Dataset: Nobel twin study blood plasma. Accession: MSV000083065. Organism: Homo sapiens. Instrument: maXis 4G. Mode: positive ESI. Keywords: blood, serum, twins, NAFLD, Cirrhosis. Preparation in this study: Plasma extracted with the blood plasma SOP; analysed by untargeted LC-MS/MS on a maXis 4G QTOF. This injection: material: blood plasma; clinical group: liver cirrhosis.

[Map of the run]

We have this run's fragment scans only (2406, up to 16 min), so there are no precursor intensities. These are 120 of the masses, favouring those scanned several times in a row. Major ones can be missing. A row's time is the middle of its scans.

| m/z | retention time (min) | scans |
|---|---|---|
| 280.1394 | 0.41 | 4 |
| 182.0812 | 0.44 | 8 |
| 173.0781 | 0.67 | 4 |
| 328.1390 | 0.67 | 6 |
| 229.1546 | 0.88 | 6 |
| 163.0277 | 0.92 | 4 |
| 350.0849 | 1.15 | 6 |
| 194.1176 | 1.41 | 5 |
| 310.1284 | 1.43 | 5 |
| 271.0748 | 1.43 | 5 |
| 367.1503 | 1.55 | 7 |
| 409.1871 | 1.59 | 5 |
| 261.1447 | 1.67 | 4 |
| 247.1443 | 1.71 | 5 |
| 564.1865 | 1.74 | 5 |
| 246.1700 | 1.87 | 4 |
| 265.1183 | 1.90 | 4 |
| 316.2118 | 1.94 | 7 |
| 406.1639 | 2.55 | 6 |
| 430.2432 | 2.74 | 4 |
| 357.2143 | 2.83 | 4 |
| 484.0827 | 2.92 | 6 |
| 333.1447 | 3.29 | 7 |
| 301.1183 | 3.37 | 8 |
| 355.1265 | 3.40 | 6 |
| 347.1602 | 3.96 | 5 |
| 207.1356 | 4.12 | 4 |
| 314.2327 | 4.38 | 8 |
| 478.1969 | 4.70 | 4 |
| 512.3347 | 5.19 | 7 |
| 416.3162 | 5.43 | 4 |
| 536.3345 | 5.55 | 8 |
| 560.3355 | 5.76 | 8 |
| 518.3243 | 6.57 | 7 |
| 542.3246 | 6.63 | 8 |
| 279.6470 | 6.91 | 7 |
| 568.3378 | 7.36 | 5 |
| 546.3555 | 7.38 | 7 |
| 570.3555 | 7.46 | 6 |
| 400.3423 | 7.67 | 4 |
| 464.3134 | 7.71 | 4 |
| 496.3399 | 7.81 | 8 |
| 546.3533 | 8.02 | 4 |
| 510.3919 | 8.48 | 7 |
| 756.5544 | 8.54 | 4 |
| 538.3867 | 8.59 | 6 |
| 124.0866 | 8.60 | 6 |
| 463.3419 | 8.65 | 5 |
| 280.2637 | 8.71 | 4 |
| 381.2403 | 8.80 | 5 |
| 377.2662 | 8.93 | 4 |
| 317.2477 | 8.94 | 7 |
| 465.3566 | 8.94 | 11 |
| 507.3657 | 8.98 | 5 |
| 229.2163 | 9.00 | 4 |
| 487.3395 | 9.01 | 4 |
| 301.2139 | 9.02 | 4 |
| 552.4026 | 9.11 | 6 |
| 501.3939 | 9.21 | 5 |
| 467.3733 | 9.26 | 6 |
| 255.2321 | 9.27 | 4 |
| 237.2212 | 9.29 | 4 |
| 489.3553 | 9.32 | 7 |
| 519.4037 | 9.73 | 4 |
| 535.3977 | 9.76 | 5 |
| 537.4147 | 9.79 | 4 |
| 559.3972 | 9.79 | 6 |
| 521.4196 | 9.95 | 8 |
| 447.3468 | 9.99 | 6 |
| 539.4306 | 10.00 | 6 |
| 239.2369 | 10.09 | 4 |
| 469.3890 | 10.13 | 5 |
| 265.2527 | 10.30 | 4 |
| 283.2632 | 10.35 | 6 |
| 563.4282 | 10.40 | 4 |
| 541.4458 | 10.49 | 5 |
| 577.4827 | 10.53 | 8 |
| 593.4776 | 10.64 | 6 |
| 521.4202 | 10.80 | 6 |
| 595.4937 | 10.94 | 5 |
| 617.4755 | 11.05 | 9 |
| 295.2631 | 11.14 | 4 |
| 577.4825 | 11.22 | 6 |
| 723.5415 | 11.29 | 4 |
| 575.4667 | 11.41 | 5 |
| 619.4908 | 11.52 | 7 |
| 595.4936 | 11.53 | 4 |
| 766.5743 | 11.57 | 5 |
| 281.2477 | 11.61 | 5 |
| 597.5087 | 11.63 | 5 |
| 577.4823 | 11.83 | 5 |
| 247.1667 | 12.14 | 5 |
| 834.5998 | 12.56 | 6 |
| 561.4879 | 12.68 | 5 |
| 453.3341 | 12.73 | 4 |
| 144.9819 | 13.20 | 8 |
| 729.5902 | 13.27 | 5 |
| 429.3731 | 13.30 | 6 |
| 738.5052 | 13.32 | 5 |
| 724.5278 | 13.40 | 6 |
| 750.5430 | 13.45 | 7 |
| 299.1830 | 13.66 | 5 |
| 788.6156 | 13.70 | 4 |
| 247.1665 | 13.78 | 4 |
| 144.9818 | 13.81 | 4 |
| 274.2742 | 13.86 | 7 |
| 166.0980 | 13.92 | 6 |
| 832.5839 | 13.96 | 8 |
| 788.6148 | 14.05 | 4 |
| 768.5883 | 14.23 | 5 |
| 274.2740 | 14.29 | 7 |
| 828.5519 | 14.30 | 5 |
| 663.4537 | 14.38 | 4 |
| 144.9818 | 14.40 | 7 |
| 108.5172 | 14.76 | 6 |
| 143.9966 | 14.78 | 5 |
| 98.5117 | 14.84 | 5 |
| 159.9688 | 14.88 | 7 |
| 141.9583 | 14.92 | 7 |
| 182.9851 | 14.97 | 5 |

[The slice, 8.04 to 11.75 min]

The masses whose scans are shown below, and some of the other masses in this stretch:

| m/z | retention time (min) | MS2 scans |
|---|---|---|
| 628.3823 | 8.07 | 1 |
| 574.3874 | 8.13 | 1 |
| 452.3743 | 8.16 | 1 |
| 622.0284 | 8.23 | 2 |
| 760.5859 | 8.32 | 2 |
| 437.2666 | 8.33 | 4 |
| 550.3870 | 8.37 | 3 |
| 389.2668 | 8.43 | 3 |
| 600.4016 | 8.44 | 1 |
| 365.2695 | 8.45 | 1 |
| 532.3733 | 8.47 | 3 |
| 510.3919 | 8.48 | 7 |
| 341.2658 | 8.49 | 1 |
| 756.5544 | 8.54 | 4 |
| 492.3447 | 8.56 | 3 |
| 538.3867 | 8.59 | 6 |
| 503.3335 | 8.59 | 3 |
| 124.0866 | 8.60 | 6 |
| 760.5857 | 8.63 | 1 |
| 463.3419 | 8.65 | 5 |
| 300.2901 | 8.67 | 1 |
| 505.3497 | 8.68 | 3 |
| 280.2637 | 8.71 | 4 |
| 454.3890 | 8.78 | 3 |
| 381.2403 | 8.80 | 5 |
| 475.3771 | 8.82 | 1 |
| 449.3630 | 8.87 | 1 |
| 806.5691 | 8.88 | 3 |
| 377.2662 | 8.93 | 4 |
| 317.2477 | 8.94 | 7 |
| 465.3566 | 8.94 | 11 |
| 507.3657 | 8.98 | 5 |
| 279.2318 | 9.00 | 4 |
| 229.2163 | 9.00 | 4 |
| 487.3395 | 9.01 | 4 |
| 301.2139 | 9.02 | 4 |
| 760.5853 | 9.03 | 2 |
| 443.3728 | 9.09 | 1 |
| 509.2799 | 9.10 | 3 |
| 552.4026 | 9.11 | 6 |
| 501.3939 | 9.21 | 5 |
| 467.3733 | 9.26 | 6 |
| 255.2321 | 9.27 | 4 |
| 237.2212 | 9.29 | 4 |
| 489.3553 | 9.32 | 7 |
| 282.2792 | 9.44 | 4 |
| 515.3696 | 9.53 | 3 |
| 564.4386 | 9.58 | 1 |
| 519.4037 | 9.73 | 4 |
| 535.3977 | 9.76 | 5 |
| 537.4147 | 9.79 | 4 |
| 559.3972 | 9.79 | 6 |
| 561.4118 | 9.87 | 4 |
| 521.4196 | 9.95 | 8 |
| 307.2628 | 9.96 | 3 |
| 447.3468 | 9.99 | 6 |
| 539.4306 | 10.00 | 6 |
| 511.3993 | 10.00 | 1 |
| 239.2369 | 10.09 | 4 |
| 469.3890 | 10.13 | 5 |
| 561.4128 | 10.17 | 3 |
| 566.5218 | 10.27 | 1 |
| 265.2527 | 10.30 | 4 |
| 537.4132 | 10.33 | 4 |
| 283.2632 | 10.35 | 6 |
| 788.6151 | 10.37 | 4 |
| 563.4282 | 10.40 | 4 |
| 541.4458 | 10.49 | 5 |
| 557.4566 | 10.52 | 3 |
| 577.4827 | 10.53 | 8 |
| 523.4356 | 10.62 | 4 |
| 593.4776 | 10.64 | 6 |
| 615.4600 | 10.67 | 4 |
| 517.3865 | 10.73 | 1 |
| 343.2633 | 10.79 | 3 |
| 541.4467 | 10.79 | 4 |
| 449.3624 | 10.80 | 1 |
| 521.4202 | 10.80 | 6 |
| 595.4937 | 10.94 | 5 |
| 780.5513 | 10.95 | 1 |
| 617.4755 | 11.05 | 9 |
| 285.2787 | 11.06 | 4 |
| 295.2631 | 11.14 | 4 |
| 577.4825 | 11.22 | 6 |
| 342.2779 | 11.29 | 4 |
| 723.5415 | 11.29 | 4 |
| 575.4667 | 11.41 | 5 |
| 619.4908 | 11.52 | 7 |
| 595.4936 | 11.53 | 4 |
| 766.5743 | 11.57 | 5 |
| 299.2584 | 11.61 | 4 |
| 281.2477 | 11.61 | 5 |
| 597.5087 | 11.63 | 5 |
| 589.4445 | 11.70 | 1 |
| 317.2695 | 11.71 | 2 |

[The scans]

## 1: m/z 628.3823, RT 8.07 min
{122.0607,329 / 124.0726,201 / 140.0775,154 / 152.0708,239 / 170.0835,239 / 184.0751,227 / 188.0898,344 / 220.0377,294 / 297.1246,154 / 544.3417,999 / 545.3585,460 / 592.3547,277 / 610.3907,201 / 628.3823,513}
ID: Small ions: 152.0708 C8H10NO2+. No confident formula. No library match.

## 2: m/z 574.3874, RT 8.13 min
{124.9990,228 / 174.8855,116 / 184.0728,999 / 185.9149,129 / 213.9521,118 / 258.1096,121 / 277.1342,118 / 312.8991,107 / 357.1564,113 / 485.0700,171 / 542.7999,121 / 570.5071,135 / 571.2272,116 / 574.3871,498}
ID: A weak lead: LPC 22:3, C30H56NO7P, [M+H]+.

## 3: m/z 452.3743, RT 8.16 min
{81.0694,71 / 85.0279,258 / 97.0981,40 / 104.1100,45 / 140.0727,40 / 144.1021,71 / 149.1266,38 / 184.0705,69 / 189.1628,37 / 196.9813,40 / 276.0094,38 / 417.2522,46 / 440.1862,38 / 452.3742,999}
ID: Tentative composition C27H50NO4+.

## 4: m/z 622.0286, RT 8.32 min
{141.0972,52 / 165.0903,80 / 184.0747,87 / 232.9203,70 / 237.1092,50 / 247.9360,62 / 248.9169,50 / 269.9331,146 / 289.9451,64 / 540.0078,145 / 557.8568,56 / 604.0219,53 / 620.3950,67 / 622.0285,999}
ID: Level 4: C23H15BrF3N7O6 | [M+H]+.
Peak assignments:
  165.0903 = C10H13O2+
  622.0285 = C23H16BrF3N7O6+ precursor

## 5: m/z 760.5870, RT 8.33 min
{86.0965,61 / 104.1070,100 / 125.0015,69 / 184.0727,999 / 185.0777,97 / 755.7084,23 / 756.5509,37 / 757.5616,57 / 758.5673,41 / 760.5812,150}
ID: Level 3: PC 34:1 | C42H82NO8P | [M+H]+.
Peak assignments:
  86.0965 = C5H12N+
  104.1070 = C5H14NO+
  184.0727 = C5H15NO4P+
  760.5812 = C42H83NO8P+ precursor

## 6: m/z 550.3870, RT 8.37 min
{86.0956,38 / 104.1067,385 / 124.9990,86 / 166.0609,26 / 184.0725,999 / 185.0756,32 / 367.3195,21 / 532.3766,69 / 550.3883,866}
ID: Fragments are those of a lysophosphatidylcholine. Mass fits LPC 20:1, C28H56NO7P, as [M+H]+.
Peak assignments:
  104.1067 = C5H14NO+
  124.9990 = C2H6O4P+
  184.0725 = C5H15NO4P+
  532.3766 = C28H55NO6P+
  550.3883 = C28H57NO7P+ precursor

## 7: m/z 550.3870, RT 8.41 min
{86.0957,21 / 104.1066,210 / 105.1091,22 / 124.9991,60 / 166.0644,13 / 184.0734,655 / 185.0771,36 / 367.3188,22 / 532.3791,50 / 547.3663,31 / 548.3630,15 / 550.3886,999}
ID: [M+H]+ of LPC 20:1, C28H56NO7P (rule-based lipid annotation).
Peak assignments:
  104.1066 = C5H14NO+
  124.9991 = C2H6O4P+
  184.0734 = C5H15NO4P+
  550.3886 = C28H57NO7P+ precursor

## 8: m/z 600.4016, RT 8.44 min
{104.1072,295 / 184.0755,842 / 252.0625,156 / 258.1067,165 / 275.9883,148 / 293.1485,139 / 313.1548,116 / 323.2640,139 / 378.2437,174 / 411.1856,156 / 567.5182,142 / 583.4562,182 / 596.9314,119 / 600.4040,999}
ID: Tentative composition C32H59NO7P+.

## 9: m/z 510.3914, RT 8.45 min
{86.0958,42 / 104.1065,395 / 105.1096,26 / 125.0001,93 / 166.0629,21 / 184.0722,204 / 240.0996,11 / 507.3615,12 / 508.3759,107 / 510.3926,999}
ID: Lipid LPC O-18:0 (C26H56NO6P, [M+H]+), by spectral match. (ether lysophosphatidylcholine).
Peak assignments:
  86.0958 = C5H12N+
  104.1065 = C5H14NO+
  125.0001 = C2H6O4P+
  166.0629 = C5H13NO3P+
  184.0722 = C5H15NO4P+
  510.3926 = C26H57NO6P+ precursor

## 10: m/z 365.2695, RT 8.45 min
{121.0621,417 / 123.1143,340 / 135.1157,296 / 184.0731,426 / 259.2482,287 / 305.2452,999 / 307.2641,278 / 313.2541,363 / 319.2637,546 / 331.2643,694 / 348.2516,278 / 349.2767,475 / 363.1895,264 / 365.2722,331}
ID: Precursor loses CH2O2 to 319.2637. Small ions: 135.1157 C10H15+. No confident formula. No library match.

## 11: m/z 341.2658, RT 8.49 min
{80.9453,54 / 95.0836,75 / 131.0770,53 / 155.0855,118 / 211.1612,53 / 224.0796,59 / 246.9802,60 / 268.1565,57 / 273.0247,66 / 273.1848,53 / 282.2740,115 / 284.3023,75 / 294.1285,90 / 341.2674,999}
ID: No confident formula. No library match.

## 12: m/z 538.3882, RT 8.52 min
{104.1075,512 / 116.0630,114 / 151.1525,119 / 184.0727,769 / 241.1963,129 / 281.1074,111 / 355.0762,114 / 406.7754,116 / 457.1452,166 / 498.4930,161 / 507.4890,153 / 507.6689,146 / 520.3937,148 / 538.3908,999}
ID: Level 3: LPC 19:0 | C27H56NO7P | [M+H]+.
Peak assignments:
  104.1075 = C5H14NO+
  184.0727 = C5H15NO4P+
  538.3908 = C27H57NO7P+ precursor

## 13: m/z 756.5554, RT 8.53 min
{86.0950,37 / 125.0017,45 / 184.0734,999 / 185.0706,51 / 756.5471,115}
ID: Fragments are those of a phosphatidylcholine. Mass fits PC 34:3, C42H78NO8P, as [M+H]+.
Peak assignments:
  184.0734 = C5H15NO4P+
  756.5471 = C42H79NO8P+ precursor

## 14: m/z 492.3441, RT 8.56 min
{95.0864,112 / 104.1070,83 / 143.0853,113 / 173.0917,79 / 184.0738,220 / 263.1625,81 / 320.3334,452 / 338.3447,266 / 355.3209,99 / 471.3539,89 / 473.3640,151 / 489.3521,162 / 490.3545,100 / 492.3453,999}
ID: Tentative composition C25H51NO6P+. This scan alone may not settle the call.

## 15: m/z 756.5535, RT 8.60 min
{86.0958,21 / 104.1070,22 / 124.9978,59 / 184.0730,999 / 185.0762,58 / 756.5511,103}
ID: Lipid: PC 34:3 (C42H78NO8P, [M+H]+).
Peak assignments:
  184.0730 = C5H15NO4P+
  756.5511 = C42H79NO8P+ precursor

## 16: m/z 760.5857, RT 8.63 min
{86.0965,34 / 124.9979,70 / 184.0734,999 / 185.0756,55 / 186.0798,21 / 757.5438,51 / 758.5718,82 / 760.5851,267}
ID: PC 34:1, C42H82NO8P, [M+H]+; phosphatidylcholine by its class-specific fragments. Only the total of carbons and double bonds is known.
Peak assignments:
  184.0734 = C5H15NO4P+
  760.5851 = C42H83NO8P+ precursor

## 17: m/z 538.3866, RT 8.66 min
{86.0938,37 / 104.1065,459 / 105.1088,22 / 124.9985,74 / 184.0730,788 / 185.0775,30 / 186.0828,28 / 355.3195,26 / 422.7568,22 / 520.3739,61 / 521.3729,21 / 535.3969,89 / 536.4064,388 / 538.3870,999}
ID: Level 3: LPC 19:0 | C27H56NO7P | [M+H]+. The spectrum gives chain length, not branching or attachment site.
Peak assignments:
  104.1065 = C5H14NO+
  124.9985 = C2H6O4P+
  184.0730 = C5H15NO4P+
  520.3739 = C27H55NO6P+
  538.3870 = C27H57NO7P+ precursor

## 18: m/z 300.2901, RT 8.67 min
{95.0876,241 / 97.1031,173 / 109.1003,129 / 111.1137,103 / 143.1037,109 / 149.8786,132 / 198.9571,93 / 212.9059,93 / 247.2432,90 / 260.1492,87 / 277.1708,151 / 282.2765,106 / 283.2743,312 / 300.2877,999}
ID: Composition C18H38NO2+; not identified further.

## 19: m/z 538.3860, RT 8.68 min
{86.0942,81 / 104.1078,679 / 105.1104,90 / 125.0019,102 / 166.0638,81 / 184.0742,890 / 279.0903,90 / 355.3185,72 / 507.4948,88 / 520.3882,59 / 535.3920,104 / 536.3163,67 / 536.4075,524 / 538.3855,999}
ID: Level 3: LPC 19:0 | C27H56NO7P | [M+H]+. Branching and the place of the chain on the backbone are not determined.
Peak assignments:
  166.0638 = C12H8N+
  355.3185 = C22H43O3+
  538.3855 = C27H57NO7P+ precursor

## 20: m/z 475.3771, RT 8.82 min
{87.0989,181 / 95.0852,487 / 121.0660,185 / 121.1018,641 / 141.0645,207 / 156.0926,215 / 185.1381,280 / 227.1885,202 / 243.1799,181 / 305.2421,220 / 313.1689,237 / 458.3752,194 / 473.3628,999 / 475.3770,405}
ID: Tentative composition C30H51O4+. This scan alone may not settle the call.

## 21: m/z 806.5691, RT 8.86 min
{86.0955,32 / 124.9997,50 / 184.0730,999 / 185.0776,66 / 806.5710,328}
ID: Lipid: PC 38:6 (C46H80NO8P, [M+H]+).
Peak assignments:
  124.9997 = C2H6O4P+
  184.0730 = C5H15NO4P+
  806.5710 = C46H81NO8P+ precursor

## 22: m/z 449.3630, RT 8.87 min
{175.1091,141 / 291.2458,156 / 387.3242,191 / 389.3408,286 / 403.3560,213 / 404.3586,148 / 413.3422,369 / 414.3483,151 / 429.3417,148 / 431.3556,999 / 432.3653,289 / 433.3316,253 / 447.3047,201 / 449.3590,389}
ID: Tentative composition C28H49O4+.

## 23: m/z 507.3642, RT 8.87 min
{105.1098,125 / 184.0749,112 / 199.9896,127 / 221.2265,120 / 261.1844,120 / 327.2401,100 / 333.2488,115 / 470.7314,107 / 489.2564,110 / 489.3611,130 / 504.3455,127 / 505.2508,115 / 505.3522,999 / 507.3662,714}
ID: Tentative composition C28H52NaO6+. This ion alone may not settle the call.

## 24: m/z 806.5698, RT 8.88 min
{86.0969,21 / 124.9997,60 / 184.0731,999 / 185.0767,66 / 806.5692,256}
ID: [M+H]+ of PC 38:6, C46H80NO8P.
Peak assignments:
  124.9997 = C2H6O4P+
  184.0731 = C5H15NO4P+
  806.5692 = C46H81NO8P+ precursor

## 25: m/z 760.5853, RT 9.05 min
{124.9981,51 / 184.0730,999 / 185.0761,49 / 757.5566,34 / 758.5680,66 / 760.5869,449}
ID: [M+H]+ of PC 34:1, C42H82NO8P (rule-based lipid annotation).
Peak assignments:
  184.0730 = C5H15NO4P+
  760.5869 = C42H83NO8P+ precursor

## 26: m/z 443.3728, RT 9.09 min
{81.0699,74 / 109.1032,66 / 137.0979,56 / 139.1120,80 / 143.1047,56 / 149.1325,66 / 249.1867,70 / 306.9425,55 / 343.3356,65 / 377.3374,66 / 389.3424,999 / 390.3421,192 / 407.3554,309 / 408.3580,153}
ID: Tentative composition C26H51O5+.

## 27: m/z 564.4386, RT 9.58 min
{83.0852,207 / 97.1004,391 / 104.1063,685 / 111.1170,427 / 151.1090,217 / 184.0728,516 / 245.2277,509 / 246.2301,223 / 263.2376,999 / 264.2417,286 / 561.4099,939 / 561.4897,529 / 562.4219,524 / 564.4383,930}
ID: Probably LPC O-22:1, C30H62NO6P, as [M+H]+.

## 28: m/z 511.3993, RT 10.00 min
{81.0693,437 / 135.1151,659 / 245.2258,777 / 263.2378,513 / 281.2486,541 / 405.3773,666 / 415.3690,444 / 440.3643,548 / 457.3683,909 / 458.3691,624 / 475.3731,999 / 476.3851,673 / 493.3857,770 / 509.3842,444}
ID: Tentative composition C30H55O6+.

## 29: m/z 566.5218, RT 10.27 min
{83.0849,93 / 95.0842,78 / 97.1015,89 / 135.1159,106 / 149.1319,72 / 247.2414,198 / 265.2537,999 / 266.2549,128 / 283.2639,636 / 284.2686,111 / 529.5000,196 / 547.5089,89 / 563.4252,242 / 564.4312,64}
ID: Tentative composition C36H69O4+. The selected precursor is its M+1 isotope peak.

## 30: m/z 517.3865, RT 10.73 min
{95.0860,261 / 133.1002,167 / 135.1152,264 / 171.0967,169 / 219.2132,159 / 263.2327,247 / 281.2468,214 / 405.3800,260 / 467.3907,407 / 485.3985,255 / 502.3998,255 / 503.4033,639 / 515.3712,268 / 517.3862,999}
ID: Tentative composition C32H53O5+. This scan alone may not settle the call. Some main peaks are unassigned, so the spectrum may be mixed.

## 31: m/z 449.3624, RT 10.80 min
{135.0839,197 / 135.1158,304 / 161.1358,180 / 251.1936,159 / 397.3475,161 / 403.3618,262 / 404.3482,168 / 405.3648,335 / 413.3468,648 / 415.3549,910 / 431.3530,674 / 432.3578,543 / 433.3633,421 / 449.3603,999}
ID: Composition C28H49O4+; not identified further.

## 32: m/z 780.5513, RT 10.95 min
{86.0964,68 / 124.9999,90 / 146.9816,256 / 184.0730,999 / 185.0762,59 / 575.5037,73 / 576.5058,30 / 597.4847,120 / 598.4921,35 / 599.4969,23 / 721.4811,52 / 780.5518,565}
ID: Tentative composition C42H80NNaO8P+. Class: Glycerophospholipids.
Peak assignments:
  86.0964 = C5H12N+
  146.9816 = C2H5NaO4P+
  575.5037 = C37H67O4+
  780.5518 = C42H80NNaO8P+ precursor

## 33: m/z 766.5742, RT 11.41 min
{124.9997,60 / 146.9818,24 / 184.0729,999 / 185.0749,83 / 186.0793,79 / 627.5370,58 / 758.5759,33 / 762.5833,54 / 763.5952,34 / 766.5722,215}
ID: Composition C44H81NO7P+; not identified further. Class: Glycerophospholipids. This scan alone may not settle the call.
Peak assignments:
  124.9997 = C2H6O4P+
  184.0729 = C5H15NO4P+
  766.5722 = C44H81NO7P+ precursor

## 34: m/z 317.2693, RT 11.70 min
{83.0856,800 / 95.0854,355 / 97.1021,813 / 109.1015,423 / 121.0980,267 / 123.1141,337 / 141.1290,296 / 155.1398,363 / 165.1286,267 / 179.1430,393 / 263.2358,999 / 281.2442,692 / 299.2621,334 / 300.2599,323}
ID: Composition C18H37O4+; not identified further. This scan alone may not settle the call.

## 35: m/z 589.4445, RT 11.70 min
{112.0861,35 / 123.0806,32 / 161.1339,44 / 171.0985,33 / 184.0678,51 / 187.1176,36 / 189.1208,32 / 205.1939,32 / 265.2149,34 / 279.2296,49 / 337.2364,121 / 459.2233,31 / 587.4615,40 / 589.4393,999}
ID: Small ions: 123.0806 C8H11O+, 112.0861 C5H10N3+. No confident formula. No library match.

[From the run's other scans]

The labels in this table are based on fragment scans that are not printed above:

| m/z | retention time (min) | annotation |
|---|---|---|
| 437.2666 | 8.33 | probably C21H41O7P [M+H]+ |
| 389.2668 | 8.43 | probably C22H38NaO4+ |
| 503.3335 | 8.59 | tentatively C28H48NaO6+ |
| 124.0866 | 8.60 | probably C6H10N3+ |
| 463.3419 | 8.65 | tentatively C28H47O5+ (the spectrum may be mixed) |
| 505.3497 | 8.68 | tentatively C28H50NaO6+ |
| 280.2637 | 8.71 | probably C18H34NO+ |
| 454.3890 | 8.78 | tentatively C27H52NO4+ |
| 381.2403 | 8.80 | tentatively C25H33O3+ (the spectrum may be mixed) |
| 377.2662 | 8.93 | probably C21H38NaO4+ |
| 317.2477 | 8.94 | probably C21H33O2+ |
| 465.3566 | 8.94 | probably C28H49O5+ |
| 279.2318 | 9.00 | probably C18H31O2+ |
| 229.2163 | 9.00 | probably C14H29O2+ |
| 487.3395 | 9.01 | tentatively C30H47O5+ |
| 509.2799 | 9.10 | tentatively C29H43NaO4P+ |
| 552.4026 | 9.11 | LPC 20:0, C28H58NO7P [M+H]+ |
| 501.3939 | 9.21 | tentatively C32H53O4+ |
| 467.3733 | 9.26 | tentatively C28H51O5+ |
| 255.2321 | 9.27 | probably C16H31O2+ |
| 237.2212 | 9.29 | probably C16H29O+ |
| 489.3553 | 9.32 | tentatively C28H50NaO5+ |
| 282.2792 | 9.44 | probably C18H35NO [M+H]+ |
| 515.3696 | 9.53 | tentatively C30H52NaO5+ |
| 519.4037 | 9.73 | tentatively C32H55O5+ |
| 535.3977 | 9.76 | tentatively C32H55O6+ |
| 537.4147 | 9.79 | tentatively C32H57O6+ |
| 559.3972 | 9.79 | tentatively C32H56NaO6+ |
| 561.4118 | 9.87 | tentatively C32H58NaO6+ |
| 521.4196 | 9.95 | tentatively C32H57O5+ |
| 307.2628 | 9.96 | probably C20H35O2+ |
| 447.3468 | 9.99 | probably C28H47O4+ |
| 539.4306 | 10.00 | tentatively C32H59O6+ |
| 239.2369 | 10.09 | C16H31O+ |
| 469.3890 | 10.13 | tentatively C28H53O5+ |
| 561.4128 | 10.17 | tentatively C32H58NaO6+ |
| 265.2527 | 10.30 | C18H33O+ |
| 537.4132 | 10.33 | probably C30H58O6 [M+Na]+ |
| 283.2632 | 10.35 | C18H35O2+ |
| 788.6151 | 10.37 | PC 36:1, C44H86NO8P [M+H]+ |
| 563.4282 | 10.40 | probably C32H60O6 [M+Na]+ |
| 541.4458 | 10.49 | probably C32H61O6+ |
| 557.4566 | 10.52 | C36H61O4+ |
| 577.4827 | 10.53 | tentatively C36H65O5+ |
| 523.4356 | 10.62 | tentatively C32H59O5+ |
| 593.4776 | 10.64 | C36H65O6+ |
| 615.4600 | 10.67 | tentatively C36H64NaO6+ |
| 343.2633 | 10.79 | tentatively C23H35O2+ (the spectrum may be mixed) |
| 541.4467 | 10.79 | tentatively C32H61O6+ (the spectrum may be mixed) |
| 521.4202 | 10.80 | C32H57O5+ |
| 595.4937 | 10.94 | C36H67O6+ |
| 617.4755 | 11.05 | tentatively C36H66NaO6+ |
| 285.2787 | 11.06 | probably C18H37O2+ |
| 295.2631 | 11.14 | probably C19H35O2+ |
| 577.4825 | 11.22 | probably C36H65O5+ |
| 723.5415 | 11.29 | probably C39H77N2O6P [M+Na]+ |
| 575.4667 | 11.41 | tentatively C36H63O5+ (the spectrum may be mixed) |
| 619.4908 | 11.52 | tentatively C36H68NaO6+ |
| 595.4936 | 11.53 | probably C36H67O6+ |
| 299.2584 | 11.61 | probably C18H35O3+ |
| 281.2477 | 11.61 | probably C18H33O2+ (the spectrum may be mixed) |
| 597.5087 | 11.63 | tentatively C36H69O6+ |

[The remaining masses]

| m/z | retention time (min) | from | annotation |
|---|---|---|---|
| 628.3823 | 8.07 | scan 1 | unassigned |
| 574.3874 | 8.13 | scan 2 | tentatively LPC 22:3, C30H56NO7P [M+H]+ |
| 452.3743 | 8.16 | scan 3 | tentatively C27H50NO4+ |
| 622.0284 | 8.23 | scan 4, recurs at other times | probably C23H15BrF3N7O6 [M+H]+ (perhaps background, or a peak's tail) |
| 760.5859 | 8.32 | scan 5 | PC 34:1, C42H82NO8P [M+H]+ |
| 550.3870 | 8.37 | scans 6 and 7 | LPC 20:1, C28H56NO7P [M+H]+ |
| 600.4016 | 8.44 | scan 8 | tentatively C32H59NO7P+ |
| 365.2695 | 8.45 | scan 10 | unassigned |
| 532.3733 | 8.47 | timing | probably [M+Na]+ of the molecule that gives 510.3919 (putatively LPC O-18:0) |
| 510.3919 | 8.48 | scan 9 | putatively LPC O-18:0, C26H56NO6P [M+H]+ |
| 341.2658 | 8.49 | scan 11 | unassigned |
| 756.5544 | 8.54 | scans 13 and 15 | PC 34:3, C42H78NO8P [M+H]+ |
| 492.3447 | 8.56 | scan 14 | tentatively C25H51NO6P+ |
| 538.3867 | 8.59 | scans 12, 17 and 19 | LPC 19:0, C27H56NO7P [M+H]+ |
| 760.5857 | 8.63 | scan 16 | PC 34:1, C42H82NO8P [M+H]+ |
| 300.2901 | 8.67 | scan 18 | probably C18H38NO2+ |
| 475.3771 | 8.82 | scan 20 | tentatively C30H51O4+ |
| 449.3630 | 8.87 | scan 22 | tentatively C28H49O4+ |
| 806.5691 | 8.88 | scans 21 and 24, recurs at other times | PC 38:6, C46H80NO8P [M+H]+ (perhaps background, or a peak's tail) |
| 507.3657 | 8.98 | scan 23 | tentatively C28H52NaO6+ |
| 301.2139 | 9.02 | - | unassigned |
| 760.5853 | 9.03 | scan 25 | PC 34:1, C42H82NO8P [M+H]+ |
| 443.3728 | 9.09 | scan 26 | tentatively C26H51O5+ |
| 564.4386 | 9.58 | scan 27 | likely LPC O-22:1, C30H62NO6P [M+H]+ |
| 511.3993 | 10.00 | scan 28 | tentatively C30H55O6+ |
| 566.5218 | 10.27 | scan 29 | perhaps an isotope peak of C36H69O4+ |
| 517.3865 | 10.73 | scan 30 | tentatively C32H53O5+ (the spectrum may be mixed) |
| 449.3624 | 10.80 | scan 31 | probably C28H49O4+ |
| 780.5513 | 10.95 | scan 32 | tentatively C42H80NNaO8P+ |
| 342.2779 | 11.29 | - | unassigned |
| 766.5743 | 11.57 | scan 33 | probably C44H81NO7P+ |
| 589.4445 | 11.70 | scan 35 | unassigned |
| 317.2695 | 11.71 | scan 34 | probably C18H37O4+ |

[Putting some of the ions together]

- At 8.48 min, 2 masses probably come from one molecule, putatively LPC O-18:0 (C26H56NO6P): 510.3919 [M+H]+ and 532.3733 [M+Na]+.